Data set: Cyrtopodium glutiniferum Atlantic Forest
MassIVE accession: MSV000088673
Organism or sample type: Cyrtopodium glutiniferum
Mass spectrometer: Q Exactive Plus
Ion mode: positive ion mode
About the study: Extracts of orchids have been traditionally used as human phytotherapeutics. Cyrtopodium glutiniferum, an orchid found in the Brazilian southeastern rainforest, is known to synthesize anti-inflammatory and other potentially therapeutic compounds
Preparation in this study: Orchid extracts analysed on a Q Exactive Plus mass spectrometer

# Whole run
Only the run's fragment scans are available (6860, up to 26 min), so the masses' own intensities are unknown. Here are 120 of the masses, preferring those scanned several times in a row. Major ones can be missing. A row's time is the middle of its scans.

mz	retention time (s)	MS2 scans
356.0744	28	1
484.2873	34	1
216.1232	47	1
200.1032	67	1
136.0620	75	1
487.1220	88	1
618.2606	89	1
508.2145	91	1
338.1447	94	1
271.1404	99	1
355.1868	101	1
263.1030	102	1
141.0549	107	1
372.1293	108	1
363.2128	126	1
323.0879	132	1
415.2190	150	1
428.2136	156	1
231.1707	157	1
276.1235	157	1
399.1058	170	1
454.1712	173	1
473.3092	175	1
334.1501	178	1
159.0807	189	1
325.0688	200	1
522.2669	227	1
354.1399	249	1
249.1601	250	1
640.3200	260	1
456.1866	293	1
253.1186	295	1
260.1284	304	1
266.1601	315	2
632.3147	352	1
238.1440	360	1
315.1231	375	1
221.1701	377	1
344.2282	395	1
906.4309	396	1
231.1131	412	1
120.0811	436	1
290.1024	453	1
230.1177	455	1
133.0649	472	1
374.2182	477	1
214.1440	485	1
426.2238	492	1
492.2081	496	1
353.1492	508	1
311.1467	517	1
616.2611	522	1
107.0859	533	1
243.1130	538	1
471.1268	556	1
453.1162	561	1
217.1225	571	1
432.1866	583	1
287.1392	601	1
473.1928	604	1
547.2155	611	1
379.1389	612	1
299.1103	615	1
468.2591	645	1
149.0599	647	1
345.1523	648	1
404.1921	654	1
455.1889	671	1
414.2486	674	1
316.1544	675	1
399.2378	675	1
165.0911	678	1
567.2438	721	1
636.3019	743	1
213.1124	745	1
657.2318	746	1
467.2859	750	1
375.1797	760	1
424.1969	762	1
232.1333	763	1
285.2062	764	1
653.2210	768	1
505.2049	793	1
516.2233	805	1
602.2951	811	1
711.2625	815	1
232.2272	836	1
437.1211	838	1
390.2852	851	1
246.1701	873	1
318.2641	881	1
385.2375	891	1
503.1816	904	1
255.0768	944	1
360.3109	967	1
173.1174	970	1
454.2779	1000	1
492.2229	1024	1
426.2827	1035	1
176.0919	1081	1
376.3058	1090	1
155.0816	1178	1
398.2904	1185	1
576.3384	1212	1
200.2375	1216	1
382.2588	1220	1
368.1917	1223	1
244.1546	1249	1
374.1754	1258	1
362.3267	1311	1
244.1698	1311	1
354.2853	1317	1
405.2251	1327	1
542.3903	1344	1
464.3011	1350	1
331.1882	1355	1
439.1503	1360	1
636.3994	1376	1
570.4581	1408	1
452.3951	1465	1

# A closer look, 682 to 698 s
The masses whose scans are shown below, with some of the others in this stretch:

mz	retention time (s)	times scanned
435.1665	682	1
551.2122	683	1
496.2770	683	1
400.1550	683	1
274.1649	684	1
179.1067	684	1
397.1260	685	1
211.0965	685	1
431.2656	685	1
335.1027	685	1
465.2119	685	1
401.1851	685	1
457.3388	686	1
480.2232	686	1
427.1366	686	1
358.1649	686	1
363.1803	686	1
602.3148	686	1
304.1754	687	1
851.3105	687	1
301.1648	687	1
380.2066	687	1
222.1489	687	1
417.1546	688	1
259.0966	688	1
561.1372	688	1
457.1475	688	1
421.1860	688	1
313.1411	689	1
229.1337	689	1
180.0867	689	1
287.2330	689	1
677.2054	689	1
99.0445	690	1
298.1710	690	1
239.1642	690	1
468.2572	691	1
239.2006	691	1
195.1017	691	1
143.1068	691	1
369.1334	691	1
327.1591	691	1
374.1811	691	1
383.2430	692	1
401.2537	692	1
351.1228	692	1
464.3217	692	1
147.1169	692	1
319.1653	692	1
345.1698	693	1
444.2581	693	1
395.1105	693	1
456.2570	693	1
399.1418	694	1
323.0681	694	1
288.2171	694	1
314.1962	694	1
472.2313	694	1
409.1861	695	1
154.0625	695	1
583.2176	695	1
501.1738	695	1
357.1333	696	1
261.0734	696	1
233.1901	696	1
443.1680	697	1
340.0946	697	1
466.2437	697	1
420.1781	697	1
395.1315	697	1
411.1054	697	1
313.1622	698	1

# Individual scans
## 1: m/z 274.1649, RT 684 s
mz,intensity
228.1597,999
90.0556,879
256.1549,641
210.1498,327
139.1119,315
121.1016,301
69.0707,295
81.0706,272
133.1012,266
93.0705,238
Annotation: Likely formula C13H23NO5 ([M+H]+, ion C13H24NO5+).
Annotated peaks:
  m/z 69.0707 C5H9+
  m/z 81.0706 C6H9+
  m/z 90.0556 C3H8NO2+
  m/z 93.0705 C7H9+
  m/z 121.1016 C9H13+
  m/z 133.1012 C10H13+
  m/z 139.1119 C9H15O+
  m/z 210.1498 C12H20NO2+ loss of CH2O2 + H2O
  m/z 228.1597 C12H22NO3+ loss of CH2O2
  m/z 256.1549 C13H22NO4+ loss of H2O
Possible structures for C13H23NO5 [M+H]+ (probability):
  10-(1-carboxyethylamino)-10-oxodecanoic acid, CC(NC(=O)CCCCCCCCC(=O)O)C(=O)O (in silico): 21%
  not listed: 79%

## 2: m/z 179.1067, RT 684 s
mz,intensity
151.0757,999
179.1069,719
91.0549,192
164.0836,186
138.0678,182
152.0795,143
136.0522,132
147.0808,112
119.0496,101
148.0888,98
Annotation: Likely formula C11H14O2 ([M+H]+, ion C11H15O2+).
Annotated peaks:
  m/z 91.0549 C7H7+ loss of C4H8O2
  m/z 119.0496 C8H7O+ loss of C3H8O
  m/z 136.0522 C8H8O2+•
  m/z 138.0678 C8H10O2+•
  m/z 147.0808 C10H11O+ loss of CH4O
  m/z 151.0757 C9H11O2+ loss of C2H4
  m/z 164.0836 C10H12O2+•
  m/z 179.1069 C11H15O2+ (precursor)
Possible structures for C11H14O2 [M+H]+ (probability):
  Methyl isoeugenol, CC=Cc1ccc(OC)c(OC)c1: 37%
  not listed: 63%

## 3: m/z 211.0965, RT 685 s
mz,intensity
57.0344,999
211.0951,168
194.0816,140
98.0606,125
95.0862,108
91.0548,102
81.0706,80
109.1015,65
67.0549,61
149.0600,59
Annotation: Likely formula C11H14O4 ([M+H]+, ion C11H15O4+).
Annotated peaks:
  m/z 57.0344 C3H5O+
  m/z 67.0549 C5H7+
  m/z 81.0706 C6H9+
  m/z 91.0548 C7H7+
  m/z 95.0862 C7H11+
  m/z 109.1015 C8H13+
  m/z 149.0600 C9H9O2+ loss of C2H6O2
  m/z 211.0951 C11H15O4+ (precursor)

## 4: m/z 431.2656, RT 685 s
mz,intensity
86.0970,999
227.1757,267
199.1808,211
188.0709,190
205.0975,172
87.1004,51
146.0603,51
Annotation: Likely formula C23H34N4O4 ([M+H]+, ion C23H35N4O4+). Likely class: Polypeptides.
Annotated peaks:
  m/z 86.0970 C5H12N+
  m/z 146.0603 C9H8NO+
  m/z 188.0709 C11H10NO2+
  m/z 199.1808 C11H23N2O+
  m/z 205.0975 C11H13N2O2+
  m/z 227.1757 C12H23N2O2+
Possible structures for C23H34N4O4 [M+H]+ (probability):
  CC(C)CC(N)C(=O)NC(CC(C)C)C(=O)NC(Cc1c[nH]c2ccccc12)C(=O)O: 17%
  CCC(C)C(N)C(=O)NC(CC(C)C)C(=O)NC(Cc1c[nH]c2ccccc12)C(=O)O: 12%
  CCC(C)C(NC(=O)C(N)CC(C)C)C(=O)NC(Cc1c[nH]c2ccccc12)C(=O)O: 10%
  CCC(C)C(N)C(=O)NC(C(=O)NC(Cc1c[nH]c2ccccc12)C(=O)O)C(C)CC: 8%
  not listed: 53%

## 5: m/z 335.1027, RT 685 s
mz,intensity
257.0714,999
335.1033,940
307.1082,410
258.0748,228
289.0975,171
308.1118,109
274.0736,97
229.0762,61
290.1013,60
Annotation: [M+H]+ of C19H14N2O4; best candidate, uncertain: COc1cc(-c2nc(C(=O)O)cc3c2[nH]c2ccccc23)ccc1O. Likely class: Harmala alkaloids.
Annotated peaks:
  m/z 229.0762 C16H9N2+
  m/z 257.0714 C17H9N2O+ loss of C2H6O3
  m/z 289.0975 C18H13N2O2+ loss of CH2O2
  m/z 307.1082 C18H15N2O3+ loss of CO
  m/z 335.1033 C19H15N2O4+ (precursor)
Possible structures for C19H14N2O4 [M+H]+ (probability):
  COc1cc(-c2nc(C(=O)O)cc3c2[nH]c2ccccc23)ccc1O: 60%
  not listed: 40%

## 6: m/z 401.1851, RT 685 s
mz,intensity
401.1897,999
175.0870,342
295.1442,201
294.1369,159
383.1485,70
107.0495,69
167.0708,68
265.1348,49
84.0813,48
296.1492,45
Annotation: Fragments with one fitting formula: 107.0495 C7H7O+, 84.0813 C5H10N+. No formula scored well. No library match.

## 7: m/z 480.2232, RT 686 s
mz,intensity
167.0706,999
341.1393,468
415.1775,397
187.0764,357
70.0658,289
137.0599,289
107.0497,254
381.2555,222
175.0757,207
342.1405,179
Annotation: Best ion formula, uncertain: C24H34NO9+. This scan alone may not settle the call.
Annotated peaks:
  m/z 107.0497 C7H7O+
  m/z 137.0599 C8H9O2+
  m/z 167.0706 C9H11O3+
  m/z 175.0757 C11H11O2+
  m/z 187.0764 C12H11O2+
  m/z 415.1775 C23H27O7+

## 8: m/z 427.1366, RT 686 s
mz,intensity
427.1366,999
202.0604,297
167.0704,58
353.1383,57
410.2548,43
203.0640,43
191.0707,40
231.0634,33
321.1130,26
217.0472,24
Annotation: Likely formula C21H24O8 ([M+Na]+, ion C21H24NaO8+).
Annotated peaks:
  m/z 167.0704 C9H11O3+
  m/z 191.0707 C11H11O3+
  m/z 202.0604 C10H11NaO3+•
  m/z 217.0472 C10H10NaO4+
  m/z 231.0634 C11H12NaO4+
  m/z 321.1130 C20H17O4+
  m/z 353.1383 C19H22NaO5+ loss of C2H2O3
  m/z 427.1366 C21H24NaO8+ (precursor)
Possible structures for C21H24O8 [M+Na]+ (probability):
  COc1cc(C=CCO)ccc1OC(CO)C(=O)c1cc(OC)c(O)c(OC)c1 (in silico): 16%
  Nitidanin, COc1cc(C2Oc3cc(C=CCO)cc(OC)c3OC2CO)cc(OC)c1O: 3%
  not listed: 81%

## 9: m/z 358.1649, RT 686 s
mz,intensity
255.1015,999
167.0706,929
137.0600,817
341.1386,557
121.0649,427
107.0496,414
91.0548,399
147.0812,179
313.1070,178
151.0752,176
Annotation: Ion formula C20H24NO5+; adduct and structure open.
Annotated peaks:
  m/z 91.0548 C7H7+
  m/z 107.0496 C7H7O+
  m/z 121.0649 C8H9O+
  m/z 137.0600 C8H9O2+
  m/z 147.0812 C10H11O+
  m/z 151.0752 C9H11O2+
  m/z 167.0706 C9H11O3+

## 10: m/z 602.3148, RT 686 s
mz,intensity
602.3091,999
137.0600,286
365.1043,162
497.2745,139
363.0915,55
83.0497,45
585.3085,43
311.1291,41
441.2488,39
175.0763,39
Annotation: Fragments with one fitting formula: 83.0497 C5H7O+. No formula scored well. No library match.

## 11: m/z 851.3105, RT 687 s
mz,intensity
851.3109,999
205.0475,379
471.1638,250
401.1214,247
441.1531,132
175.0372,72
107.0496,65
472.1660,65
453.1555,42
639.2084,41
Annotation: Best ion formula, uncertain: C42H52NaO17+.
Annotated peaks:
  m/z 107.0496 C7H7O+
  m/z 175.0372 C8H8NaO3+
  m/z 205.0475 C9H10NaO4+
  m/z 401.1214 C19H22NaO8+
  m/z 441.1531 C22H26NaO8+
  m/z 453.1555 C25H25O8+
  m/z 471.1638 C23H28NaO9+
  m/z 851.3109 C42H52NaO17+ (precursor)

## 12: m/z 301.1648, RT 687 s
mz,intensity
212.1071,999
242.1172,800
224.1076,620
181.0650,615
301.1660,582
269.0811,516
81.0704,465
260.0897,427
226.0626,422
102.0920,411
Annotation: Best ion formula, uncertain: C15H25O6+. This spectrum alone may not be enough to confirm it.

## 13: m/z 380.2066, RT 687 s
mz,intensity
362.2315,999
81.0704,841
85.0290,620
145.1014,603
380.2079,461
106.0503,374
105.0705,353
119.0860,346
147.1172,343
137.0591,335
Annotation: Best ion formula, uncertain: C20H30NO6+.
Annotated peaks:
  m/z 81.0704 C6H9+
  m/z 85.0290 C4H5O2+
  m/z 105.0705 C8H9+
  m/z 106.0503 C3H8NO3+
  m/z 119.0860 C9H11+
  m/z 145.1014 C11H13+
  m/z 147.1172 C11H15+
  m/z 380.2079 C20H30NO6+ (precursor)

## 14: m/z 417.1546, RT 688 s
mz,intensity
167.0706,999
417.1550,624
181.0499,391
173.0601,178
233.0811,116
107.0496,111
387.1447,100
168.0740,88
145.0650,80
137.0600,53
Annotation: Ion formula C22H25O8+; adduct and structure open.
Annotated peaks:
  m/z 107.0496 C7H7O+
  m/z 137.0600 C8H9O2+
  m/z 145.0650 C10H9O+
  m/z 167.0706 C9H11O3+
  m/z 173.0601 C11H9O2+
  m/z 181.0499 C9H9O4+
  m/z 233.0811 C13H13O4+
  m/z 387.1447 C21H23O7+ loss of CH2O
  m/z 417.1550 C22H25O8+ (precursor)
Possible structures for C22H26O9 [M+H-H2O]+ (probability):
  Ciwujiatone, COc1cc(C(=O)C2COC(c3cc(OC)c(O)c(OC)c3)C2CO)cc(OC)c1O: 34%
  not listed: 66%

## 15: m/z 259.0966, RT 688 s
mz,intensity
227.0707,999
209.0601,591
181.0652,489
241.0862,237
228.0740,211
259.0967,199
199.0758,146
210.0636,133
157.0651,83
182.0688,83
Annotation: Ion formula C15H15O4+; adduct and structure open.
Annotated peaks:
  m/z 157.0651 C11H9O+
  m/z 181.0652 C13H9O+ loss of C2H6O3
  m/z 199.0758 C13H11O2+ loss of C2H4O2
  m/z 209.0601 C14H9O2+
  m/z 227.0707 C14H11O3+ loss of CH4O
  m/z 241.0862 C15H13O3+ loss of H2O
  m/z 259.0967 C15H15O4+ (precursor)

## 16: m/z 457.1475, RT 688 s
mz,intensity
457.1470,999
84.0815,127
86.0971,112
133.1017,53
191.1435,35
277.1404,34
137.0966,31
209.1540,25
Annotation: Fragments with one fitting formula: 137.0966 C9H13O+, 133.1017 C10H13+, 86.0971 C5H12N+, 84.0815 C5H10N+. No formula scored well. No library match.

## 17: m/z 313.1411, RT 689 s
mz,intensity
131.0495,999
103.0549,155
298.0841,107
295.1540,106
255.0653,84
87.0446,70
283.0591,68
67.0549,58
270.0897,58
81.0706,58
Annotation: Likely formula C17H22O4 ([M+Na]+, ion C17H22NaO4+).
Annotated peaks:
  m/z 67.0549 C5H7+
  m/z 81.0706 C6H9+
  m/z 87.0446 C4H7O2+
  m/z 103.0549 C8H7+
  m/z 131.0495 C9H7O+

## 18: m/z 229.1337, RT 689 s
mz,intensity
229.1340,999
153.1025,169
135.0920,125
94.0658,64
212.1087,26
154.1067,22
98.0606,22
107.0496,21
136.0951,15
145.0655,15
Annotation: [M+H]+ of C14H16N2O; best candidate, uncertain: Bacillipyrazine A, Cc1nc(C)c(Cc2ccc(O)cc2)nc1C.
Annotated peaks:
  m/z 94.0658 C6H8N+
  m/z 98.0606 C5H8NO+
  m/z 107.0496 C7H7O+
  m/z 135.0920 C8H11N2+ loss of C6H6O
  m/z 145.0655 C10H9O+ loss of C4H8N2
  m/z 153.1025 C8H13N2O+ loss of C6H4
  m/z 212.1087 C14H14NO+ loss of NH3
  m/z 229.1340 C14H17N2O+ (precursor)
Possible structures for C14H16N2O [M+H]+ (probability):
  Bacillipyrazine A, Cc1nc(C)c(Cc2ccc(O)cc2)nc1C: 67%
  not listed: 33%

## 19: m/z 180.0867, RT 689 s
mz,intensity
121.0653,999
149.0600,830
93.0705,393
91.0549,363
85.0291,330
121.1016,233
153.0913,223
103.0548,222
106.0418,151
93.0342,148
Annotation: Best ion formula, uncertain: C6H14NO5+. Much of the strong signal is not assigned to this ion.

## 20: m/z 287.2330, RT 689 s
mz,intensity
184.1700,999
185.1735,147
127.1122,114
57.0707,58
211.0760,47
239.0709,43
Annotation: Likely carboxymethyl-dimethyl-[3-(octanoylamino)propyl]azanium, CCCCCCCC(=O)NCCC[N+](C)(C)CC(=O)[O-] (C15H30N2O3, [M+H]+).
Annotated peaks:
  m/z 57.0707 C4H9+
  m/z 127.1122 C8H15O+
  m/z 184.1700 C11H22NO+
Possible structures for C15H30N2O3 [M+H]+ (probability):
  carboxymethyl-dimethyl-[3-(octanoylamino)propyl]azanium, CCCCCCCC(=O)NCCC[N+](C)(C)CC(=O)[O-]: 80%
  not listed: 20%

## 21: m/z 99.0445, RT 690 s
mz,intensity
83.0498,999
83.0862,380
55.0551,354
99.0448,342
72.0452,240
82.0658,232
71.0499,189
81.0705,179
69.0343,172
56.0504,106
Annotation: Likely formula C5H6O2 ([M+H]+, ion C5H7O2+).

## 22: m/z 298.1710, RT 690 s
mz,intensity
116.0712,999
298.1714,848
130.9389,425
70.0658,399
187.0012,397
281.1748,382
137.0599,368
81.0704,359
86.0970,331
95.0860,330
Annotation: Fragments with one fitting formula: 95.0860 C7H11+, 86.0970 C5H12N+, 81.0704 C6H9+, 70.0658 C4H8N+. No formula scored well. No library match.

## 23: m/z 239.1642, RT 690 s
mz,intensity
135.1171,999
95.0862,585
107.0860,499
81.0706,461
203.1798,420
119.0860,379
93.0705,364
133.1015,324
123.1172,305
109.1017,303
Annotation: Likely formula C14H22O3 ([M+H]+, ion C14H23O3+).
Annotated peaks:
  m/z 81.0706 C6H9+
  m/z 93.0705 C7H9+
  m/z 95.0862 C7H11+
  m/z 107.0860 C8H11+
  m/z 109.1017 C8H13+
  m/z 119.0860 C9H11+
  m/z 123.1172 C9H15+
  m/z 133.1015 C10H13+
  m/z 135.1171 C10H15+

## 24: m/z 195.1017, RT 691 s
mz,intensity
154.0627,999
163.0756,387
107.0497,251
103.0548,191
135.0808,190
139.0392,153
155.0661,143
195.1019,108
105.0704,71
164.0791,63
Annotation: Neutral formula C11H14O3 ([M+H]+); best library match 4-Allyl-2,6-dimethoxyphenol, SMILES C=CCc1cc(OC)c(O)c(OC)c1. Compound class: Benzenoids / Phenols.
Annotated peaks:
  m/z 103.0548 C8H7+ loss of C3H8O3
  m/z 105.0704 C8H9+ loss of C3H6O3
  m/z 107.0497 C7H7O+ hydroxybenzyl
  m/z 135.0808 C9H11O+ loss of C2H4O2
  m/z 139.0392 C7H7O3+ loss of C4H8
  m/z 154.0627 C8H10O3+•
  m/z 163.0756 C10H11O2+ loss of CH4O
  m/z 195.1019 C11H15O3+ (precursor)

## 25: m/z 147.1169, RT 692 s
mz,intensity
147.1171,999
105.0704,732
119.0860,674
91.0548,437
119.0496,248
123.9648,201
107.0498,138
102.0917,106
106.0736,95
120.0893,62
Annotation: Ion formula C11H15+; adduct and structure open. This scan alone may not settle the call.
Annotated peaks:
  m/z 91.0548 C7H7+ loss of C4H8
  m/z 105.0704 C8H9+ loss of C3H6
  m/z 119.0860 C9H11+ loss of C2H4
  m/z 147.1171 C11H15+ (precursor)

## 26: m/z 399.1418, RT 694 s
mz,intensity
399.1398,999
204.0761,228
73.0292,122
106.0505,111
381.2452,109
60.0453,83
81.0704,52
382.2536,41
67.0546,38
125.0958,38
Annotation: Fragments with one fitting formula: 106.0505 C3H8NO3+, 81.0704 C6H9+, 73.0292 C3H5O2+, 67.0546 C5H7+. No formula scored well. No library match.

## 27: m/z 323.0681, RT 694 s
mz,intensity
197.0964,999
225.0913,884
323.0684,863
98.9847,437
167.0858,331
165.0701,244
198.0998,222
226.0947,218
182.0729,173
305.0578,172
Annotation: Best ion formula, uncertain: C15H16O6P+.
Annotated peaks:
  m/z 98.9847 H4O4P+
  m/z 165.0701 C13H9+
  m/z 167.0858 C13H11+
  m/z 182.0729 C13H10O+•
  m/z 197.0964 C14H13O+
  m/z 225.0913 C15H13O2+ loss of H3PO4
  m/z 305.0578 C15H14O5P+ loss of H2O
  m/z 323.0684 C15H16O6P+ (precursor)

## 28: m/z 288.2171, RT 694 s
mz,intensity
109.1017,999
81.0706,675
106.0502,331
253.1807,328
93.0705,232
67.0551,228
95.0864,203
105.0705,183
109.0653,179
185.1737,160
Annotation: Best ion formula, uncertain: C15H30NO4+.
Annotated peaks:
  m/z 67.0551 C5H7+
  m/z 81.0706 C6H9+
  m/z 93.0705 C7H9+
  m/z 95.0864 C7H11+
  m/z 105.0705 C8H9+
  m/z 109.0653 C7H9O+
  m/z 109.1017 C8H13+
  m/z 253.1807 C15H25O3+ loss of H2O + NH3

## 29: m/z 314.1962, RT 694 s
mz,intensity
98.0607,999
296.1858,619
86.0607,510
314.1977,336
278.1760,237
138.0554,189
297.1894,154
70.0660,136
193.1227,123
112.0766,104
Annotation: Likely formula C16H27NO5 ([M+H]+, ion C16H28NO5+).
Annotated peaks:
  m/z 70.0660 C4H8N+
  m/z 86.0607 C4H8NO+
  m/z 98.0607 C5H8NO+
  m/z 112.0766 C6H10NO+
  m/z 138.0554 C7H8NO2+
  m/z 193.1227 C12H17O2+
  m/z 278.1760 C16H24NO3+ loss of 2 H2O
  m/z 314.1977 C16H28NO5+ (precursor)

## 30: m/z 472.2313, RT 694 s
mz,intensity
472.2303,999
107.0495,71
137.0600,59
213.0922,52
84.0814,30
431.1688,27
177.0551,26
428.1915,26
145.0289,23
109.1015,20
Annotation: Fragments with one fitting formula: 109.1015 C8H13+, 107.0495 C7H7O+, 84.0814 C5H10N+. Formula candidates: C24H35NNaO7+ 0.14. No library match.

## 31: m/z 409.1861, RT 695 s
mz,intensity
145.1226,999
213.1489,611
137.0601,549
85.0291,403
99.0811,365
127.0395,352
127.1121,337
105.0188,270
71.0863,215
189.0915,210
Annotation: Fragments with one fitting formula: 145.1226 C8H17O2+, 127.1121 C8H15O+, 127.0395 C6H7O3+, 105.0188 C3H5O4+, 99.0811 C6H11O+, 85.0291 C4H5O2+. No formula scored well. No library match.

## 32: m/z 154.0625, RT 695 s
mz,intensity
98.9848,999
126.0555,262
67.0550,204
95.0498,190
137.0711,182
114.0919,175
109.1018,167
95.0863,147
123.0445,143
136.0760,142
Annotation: Fragments with one fitting formula: 126.0555 C6H8NO2+, 123.0445 C7H7O2+, 95.0498 C6H7O+. No formula scored well. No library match.

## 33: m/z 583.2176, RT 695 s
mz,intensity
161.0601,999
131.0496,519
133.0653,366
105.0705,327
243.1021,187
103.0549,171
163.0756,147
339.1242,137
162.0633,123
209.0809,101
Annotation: Ion formula C31H35O11+; adduct and structure open.
Annotated peaks:
  m/z 103.0549 C8H7+
  m/z 105.0705 C8H9+
  m/z 131.0496 C9H7O+
  m/z 133.0653 C9H9O+
  m/z 161.0601 C10H9O2+
  m/z 163.0756 C10H11O2+
  m/z 209.0809 C11H13O4+
  m/z 243.1021 C15H15O3+
  m/z 339.1242 C20H19O5+

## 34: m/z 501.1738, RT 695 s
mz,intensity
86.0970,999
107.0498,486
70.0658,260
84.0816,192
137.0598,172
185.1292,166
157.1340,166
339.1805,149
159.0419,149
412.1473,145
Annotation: Fragments with one fitting formula: 157.1340 C8H17N2O+, 107.0498 C7H7O+, 86.0970 C5H12N+, 84.0816 C5H10N+, 70.0658 C4H8N+. No formula scored well. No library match.

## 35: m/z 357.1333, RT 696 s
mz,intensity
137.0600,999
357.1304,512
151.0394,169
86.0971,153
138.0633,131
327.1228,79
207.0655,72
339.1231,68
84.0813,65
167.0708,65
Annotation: Fragments with one fitting formula: 86.0971 C5H12N+, 84.0813 C5H10N+. Formula candidates: C12H25N2O8S+ 0.09. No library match.

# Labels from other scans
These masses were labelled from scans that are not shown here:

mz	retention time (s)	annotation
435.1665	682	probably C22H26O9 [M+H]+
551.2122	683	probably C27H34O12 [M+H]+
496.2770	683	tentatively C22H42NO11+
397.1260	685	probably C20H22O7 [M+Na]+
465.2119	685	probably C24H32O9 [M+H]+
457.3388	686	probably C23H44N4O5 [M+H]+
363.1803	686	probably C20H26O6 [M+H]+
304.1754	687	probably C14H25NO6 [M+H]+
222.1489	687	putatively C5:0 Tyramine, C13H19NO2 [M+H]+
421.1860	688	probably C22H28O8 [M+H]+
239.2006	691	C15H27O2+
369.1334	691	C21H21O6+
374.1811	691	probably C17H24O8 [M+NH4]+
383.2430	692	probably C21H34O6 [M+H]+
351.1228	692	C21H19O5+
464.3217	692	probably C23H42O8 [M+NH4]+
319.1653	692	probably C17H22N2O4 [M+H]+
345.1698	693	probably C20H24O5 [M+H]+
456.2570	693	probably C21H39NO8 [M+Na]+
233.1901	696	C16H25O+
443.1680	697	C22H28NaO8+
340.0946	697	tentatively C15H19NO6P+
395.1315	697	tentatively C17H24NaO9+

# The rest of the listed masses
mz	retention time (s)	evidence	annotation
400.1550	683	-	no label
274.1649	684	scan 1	probably C13H23NO5 [M+H]+
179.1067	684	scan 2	probably C11H14O2 [M+H]+
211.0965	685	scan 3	probably C11H14O4 [M+H]+
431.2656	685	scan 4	probably C23H34N4O4 [M+H]+
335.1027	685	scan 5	tentatively COc1cc(-c2nc(C(=O)O)cc3c2[nH]c2ccccc23)ccc1O, C19H14N2O4 [M+H]+
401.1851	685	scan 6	no label
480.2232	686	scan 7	tentatively C24H34NO9+
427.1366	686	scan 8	probably C21H24O8 [M+Na]+
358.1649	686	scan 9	C20H24NO5+
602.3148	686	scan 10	no label
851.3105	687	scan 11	tentatively C42H52NaO17+
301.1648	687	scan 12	tentatively C15H25O6+
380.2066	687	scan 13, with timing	probably [M+NH4]+ of the molecule that gives 363.1803 (C20H26O6)
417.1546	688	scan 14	C22H25O8+
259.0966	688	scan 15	C15H15O4+
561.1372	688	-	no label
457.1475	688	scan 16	no label
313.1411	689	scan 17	probably C17H22O4 [M+Na]+
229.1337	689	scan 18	tentatively Bacillipyrazine A, C14H16N2O [M+H]+
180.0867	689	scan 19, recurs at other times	tentatively C6H14NO5+ (the spectrum may be mixed) (perhaps background, or a peak's tail)
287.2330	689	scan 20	likely carboxymethyl-dimethyl-[3-(octanoylamino)propyl]azanium, C15H30N2O3 [M+H]+, usually a lab contaminant
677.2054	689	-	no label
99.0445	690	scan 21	probably C5H6O2 [M+H]+
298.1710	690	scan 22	no label
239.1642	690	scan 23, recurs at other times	probably C14H22O3 [M+H]+ (perhaps background, or a peak's tail)
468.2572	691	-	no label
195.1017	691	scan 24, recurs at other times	putatively 4-Allyl-2,6-dimethoxyphenol, C11H14O3 [M+H]+ (perhaps background, or a peak's tail)
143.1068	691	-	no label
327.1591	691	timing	probably [M+H-H2O]+ of the molecule that gives 345.1698 (C20H24O5)
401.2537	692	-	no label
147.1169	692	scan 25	probably C11H15+
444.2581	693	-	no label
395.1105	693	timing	probably [M+K]+ of the molecule that gives 374.1811 (C17H24O8)
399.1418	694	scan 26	no label
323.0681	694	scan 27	tentatively C15H16O6P+
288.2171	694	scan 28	tentatively C15H30NO4+
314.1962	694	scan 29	probably C16H27NO5 [M+H]+
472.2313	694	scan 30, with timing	probably [M+K]+ of the molecule that gives 456.2570 (C21H39NO8)
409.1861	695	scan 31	no label
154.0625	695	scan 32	no label
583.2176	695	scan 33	C31H35O11+
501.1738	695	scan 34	no label
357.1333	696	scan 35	no label
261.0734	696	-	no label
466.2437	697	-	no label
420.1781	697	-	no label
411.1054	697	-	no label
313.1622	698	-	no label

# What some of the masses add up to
- At 686 s, 2 masses probably come from one molecule, C20H26O6: 363.1803 [M+H]+ and 380.2066 [M+NH4]+.
- At 691 s, 2 masses probably come from one molecule, C17H24O8: 374.1811 [M+NH4]+ and 395.1105 [M+K]+.
- At 693 s, 2 masses probably come from one molecule, C20H24O5: 345.1698 [M+H]+ and 327.1591 [M+H-H2O]+.
- At 693 s, 2 masses probably come from one molecule, C21H39NO8: 456.2570 [M+Na]+ and 472.2313 [M+K]+.